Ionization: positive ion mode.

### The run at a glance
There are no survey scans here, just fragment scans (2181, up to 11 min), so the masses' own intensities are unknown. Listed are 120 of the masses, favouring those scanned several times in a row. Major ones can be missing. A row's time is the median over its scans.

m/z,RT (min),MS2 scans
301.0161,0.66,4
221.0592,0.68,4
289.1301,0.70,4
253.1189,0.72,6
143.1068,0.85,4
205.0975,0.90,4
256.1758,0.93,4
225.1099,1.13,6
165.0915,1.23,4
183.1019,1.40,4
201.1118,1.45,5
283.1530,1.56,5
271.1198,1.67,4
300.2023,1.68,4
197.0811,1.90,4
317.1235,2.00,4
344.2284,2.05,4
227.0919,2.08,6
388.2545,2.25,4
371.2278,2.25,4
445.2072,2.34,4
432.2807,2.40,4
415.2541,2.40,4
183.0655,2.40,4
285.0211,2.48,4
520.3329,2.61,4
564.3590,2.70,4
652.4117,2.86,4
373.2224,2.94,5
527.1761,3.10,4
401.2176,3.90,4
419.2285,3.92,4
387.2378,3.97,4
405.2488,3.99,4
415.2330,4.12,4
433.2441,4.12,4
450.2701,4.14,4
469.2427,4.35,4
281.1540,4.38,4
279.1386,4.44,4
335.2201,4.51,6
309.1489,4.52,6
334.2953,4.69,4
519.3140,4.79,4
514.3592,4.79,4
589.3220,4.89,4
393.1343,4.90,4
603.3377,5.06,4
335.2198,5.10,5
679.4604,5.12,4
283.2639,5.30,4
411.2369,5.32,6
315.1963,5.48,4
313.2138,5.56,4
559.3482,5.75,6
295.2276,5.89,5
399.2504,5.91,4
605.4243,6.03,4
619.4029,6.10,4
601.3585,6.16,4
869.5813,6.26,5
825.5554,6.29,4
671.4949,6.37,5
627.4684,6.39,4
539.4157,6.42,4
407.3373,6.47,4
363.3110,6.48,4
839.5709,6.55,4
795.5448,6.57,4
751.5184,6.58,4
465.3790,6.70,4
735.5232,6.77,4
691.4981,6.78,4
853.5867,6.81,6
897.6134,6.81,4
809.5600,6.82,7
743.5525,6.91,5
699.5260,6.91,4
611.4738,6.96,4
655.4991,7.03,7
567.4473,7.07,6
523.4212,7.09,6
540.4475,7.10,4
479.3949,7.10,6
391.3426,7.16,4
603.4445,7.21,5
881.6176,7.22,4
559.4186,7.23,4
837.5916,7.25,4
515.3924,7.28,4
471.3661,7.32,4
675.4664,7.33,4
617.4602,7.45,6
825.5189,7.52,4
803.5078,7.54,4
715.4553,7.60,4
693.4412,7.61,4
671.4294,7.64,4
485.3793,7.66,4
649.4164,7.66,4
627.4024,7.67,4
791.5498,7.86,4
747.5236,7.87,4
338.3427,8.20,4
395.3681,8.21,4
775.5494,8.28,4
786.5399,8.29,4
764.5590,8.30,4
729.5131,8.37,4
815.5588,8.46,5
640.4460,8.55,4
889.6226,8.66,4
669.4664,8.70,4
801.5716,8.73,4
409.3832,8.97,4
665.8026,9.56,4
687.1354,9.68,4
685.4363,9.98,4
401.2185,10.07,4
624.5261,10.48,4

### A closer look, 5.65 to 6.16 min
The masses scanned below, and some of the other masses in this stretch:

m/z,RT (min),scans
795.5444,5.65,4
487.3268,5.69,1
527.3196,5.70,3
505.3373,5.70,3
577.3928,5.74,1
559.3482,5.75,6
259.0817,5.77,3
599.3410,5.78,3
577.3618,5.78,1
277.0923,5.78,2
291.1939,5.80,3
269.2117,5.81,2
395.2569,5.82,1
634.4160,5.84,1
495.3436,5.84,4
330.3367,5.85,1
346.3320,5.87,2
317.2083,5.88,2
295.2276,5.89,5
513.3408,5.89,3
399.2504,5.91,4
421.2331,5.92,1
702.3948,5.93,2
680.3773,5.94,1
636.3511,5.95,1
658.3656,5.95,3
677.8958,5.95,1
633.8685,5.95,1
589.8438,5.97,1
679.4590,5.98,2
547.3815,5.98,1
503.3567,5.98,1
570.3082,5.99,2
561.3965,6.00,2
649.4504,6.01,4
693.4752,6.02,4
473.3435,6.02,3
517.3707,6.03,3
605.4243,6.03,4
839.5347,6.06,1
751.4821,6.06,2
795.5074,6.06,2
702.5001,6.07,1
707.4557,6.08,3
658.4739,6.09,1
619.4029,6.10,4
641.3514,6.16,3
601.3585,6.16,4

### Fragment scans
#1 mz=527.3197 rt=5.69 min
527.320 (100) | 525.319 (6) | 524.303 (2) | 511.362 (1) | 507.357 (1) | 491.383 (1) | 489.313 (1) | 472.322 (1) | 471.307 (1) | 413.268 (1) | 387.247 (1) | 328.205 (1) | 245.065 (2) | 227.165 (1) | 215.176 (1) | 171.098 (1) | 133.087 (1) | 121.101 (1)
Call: The ion is C26H48NaO9+. Another ion of the same compound would help confirm this.

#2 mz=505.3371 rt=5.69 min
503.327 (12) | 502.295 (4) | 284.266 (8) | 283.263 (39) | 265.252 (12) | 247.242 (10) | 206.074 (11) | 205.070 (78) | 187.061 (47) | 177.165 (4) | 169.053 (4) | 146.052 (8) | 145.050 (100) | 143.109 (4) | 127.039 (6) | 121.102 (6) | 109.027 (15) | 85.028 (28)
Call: C26H49O9+; most likely C26H48O9 as [M+H]+. No structure assigned. Class: Fatty Acyls.

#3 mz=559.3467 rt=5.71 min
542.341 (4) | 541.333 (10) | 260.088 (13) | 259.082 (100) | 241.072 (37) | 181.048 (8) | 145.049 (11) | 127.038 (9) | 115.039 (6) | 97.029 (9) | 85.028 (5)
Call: The ion is C29H51O10+.

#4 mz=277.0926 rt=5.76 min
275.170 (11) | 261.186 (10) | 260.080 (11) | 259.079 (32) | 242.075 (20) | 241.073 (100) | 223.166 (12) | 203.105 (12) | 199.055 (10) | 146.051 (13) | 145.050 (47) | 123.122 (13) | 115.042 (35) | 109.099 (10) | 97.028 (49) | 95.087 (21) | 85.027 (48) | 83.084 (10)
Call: Precursor loses C5H8O4 to 145.050, C6H12O6 to 97.028. Best ion formula, uncertain: C11H17O8+.

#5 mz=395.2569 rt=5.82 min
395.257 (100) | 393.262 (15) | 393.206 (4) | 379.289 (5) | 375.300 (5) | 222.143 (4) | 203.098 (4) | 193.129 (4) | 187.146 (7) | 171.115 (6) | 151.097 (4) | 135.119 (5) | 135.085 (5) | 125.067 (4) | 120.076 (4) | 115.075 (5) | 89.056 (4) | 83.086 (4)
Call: By mass alone: 83.086 C6H11+.

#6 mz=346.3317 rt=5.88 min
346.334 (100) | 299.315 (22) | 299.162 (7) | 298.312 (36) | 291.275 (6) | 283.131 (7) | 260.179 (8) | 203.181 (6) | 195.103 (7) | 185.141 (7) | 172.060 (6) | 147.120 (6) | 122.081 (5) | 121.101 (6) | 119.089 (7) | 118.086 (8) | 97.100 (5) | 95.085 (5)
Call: By mass alone: 122.081 C4H12NO3+, 121.101 C9H13+, 118.086 C5H12NO2+, 95.085 C7H11+.

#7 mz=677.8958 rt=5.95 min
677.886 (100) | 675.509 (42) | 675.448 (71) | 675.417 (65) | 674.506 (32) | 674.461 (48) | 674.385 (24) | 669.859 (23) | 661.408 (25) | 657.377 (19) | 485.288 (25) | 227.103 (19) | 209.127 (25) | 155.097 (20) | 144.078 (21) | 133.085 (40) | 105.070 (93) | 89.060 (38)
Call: By mass alone: 105.070 C8H9+, 89.060 C4H9O2+. Possible markers: 89.060 (polyethylene glycol unit).

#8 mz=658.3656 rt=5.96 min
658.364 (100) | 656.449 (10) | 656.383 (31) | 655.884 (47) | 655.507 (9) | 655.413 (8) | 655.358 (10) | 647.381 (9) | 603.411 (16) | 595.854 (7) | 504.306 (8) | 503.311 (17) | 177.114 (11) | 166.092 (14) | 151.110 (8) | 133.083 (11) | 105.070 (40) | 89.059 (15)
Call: By mass alone: 105.070 C8H9+, 89.059 C4H9O2+. Possible markers: 89.059 (polyethylene glycol unit).

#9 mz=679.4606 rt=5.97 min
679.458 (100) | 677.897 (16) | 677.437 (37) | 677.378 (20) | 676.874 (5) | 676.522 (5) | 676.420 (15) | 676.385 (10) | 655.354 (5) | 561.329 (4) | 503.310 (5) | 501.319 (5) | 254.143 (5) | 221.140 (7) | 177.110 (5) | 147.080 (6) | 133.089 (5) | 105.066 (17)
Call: Best ion formula, uncertain: C33H68NaO12+. Another ion of the same compound would help confirm this.

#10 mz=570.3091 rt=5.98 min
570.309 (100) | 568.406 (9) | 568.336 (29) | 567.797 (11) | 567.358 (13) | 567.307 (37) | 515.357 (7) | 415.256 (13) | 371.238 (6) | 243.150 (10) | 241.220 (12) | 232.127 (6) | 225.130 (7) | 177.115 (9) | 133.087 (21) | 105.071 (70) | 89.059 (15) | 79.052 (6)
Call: By mass alone: 133.087 C6H13O3+. Possible markers: 133.087 (polyethylene glycol unit).

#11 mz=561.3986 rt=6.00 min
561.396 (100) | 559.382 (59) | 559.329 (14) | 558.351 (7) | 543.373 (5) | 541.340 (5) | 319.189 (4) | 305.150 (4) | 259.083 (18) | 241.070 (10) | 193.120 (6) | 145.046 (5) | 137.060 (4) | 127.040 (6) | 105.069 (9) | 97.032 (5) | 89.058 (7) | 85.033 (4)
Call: C28H58NaO9+; most likely C28H58O9 as [M+Na]+. No structure assigned.

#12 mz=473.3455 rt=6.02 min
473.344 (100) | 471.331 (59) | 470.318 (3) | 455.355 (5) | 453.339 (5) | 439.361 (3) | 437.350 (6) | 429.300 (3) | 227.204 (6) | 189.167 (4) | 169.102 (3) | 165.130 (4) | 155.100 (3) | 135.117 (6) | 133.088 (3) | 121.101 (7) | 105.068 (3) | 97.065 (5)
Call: By mass alone: 135.117 C10H15+, 121.101 C9H13+, 97.065 C6H9O+.

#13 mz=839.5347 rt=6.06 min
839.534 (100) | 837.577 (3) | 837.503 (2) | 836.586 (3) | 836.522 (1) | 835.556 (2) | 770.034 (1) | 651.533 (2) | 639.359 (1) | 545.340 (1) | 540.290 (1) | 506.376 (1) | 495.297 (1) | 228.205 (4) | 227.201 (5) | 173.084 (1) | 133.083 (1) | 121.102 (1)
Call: Best ion formula, uncertain: C40H80NaO16+. Another ion of the same compound would help confirm this.

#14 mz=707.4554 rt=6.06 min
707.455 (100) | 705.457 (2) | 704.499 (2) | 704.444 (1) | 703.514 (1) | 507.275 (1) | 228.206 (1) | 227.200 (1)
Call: Best ion formula, uncertain: C34H68NaO13+. This scan alone may not settle the call.

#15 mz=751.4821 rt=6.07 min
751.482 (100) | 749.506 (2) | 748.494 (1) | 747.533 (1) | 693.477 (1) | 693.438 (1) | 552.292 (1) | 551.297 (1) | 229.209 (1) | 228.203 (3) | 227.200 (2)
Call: Best ion formula, uncertain: C36H72NaO14+. This scan alone may not settle the call.

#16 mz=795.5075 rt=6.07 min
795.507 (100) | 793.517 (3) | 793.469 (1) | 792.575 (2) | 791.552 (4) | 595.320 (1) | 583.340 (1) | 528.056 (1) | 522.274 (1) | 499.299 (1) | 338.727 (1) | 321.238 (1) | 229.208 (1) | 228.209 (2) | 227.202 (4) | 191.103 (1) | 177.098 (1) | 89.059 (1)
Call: Best ion formula, uncertain: C38H76NaO15+. Another ion of the same compound would help confirm this.

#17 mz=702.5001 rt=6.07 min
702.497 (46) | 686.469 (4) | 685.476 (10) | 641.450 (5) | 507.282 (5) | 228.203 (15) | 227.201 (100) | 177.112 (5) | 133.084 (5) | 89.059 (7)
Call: Best ion formula, uncertain: C34H72NO13+. This scan alone may not settle the call.

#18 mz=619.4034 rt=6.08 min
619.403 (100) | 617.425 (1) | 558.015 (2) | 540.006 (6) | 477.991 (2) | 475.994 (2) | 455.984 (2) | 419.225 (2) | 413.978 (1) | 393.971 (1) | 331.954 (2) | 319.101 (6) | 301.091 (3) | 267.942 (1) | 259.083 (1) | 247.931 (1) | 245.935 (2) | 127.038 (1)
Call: Best ion formula, uncertain: C30H60NaO11+. This scan alone may not settle the call.

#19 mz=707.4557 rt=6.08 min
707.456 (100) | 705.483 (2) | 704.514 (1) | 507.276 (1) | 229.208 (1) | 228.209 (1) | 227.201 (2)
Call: Best ion formula, uncertain: C34H68NaO13+.

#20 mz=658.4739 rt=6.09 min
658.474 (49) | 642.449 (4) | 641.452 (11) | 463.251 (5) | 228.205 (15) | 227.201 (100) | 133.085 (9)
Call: Best ion formula, uncertain: C32H68NO12+. This scan alone may not settle the call.

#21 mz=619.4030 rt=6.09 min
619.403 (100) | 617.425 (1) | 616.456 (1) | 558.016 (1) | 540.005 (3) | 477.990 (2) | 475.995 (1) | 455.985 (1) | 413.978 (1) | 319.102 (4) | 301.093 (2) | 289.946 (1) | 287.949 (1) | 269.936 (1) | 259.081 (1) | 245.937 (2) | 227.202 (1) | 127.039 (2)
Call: Best ion formula, uncertain: C30H60NaO11+. This scan alone may not settle the call.

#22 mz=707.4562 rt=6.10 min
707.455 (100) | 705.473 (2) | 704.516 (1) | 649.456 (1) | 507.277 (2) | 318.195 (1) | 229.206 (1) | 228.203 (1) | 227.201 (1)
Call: Best ion formula, uncertain: C34H68NaO13+.

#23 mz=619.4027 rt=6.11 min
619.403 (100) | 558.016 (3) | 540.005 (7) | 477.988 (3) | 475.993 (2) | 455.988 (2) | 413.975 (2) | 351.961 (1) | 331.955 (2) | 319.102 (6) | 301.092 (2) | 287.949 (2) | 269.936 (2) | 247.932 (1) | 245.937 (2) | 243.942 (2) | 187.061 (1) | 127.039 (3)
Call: Best ion formula, uncertain: C30H60NaO11+. This scan alone may not settle the call.

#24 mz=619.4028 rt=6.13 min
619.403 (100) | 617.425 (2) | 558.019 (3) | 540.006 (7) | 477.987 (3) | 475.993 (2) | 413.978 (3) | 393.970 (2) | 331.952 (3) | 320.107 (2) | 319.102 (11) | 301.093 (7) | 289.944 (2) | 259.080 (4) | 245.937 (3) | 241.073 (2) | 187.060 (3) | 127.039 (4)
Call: C30H60NaO11+; most likely C30H60O11 as [M+Na]+. No structure assigned.

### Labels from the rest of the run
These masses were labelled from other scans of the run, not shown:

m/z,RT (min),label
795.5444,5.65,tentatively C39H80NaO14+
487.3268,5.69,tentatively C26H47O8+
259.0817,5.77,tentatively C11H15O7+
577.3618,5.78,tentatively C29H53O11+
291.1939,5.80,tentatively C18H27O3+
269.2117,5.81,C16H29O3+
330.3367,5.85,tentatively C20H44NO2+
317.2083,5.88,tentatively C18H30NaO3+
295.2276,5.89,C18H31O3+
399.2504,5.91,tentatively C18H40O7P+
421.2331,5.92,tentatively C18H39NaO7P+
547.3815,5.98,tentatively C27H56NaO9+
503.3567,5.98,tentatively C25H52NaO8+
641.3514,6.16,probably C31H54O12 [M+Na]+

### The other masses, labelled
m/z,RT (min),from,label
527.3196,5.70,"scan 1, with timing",probably [M+Na]+ of the molecule that gives 505.3373 (C26H48O9)
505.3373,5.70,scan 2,probably C26H48O9 [M+H]+
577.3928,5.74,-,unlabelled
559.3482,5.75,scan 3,C29H51O10+
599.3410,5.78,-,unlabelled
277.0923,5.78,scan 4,tentatively C11H17O8+
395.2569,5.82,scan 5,unlabelled
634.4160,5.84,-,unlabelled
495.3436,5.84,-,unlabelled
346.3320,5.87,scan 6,unlabelled
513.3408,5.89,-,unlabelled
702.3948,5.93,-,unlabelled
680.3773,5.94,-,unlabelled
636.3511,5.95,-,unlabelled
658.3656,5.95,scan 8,unlabelled
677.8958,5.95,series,"likely an ethoxylated polymer, in a series with steps of C2H4O"
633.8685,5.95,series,"likely an ethoxylated polymer, in a series with steps of C2H4O"
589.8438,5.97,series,"likely an ethoxylated polymer, in a series with steps of C2H4O"
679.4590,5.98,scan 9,tentatively C33H68NaO12+
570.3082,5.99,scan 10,unlabelled
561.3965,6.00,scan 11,"probably C28H58O9 [M+Na]+, in a PEG-type series, so probably a contaminant"
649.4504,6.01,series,"likely an ethoxylated polymer, in a series with steps of C2H4O"
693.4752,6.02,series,"likely an ethoxylated polymer, in a series with steps of C2H4O"
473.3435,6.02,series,"likely an ethoxylated polymer, in a series with steps of C2H4O"
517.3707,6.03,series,"likely an ethoxylated polymer, in a series with steps of C2H4O"
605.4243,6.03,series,"likely an ethoxylated polymer, in a series with steps of C2H4O"
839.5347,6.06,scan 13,tentatively C40H80NaO16+
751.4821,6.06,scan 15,tentatively C36H72NaO14+
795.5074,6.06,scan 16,tentatively C38H76NaO15+
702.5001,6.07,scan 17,tentatively C34H72NO13+
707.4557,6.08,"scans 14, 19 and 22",tentatively C34H68NaO13+
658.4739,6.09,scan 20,tentatively C32H68NO12+
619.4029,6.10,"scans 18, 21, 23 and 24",probably C30H60O11 [M+Na]+
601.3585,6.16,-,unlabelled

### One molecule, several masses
- At 5.70 min, 2 masses probably come from one molecule, C26H48O9: 505.3373 [M+H]+ and 527.3196 [M+Na]+.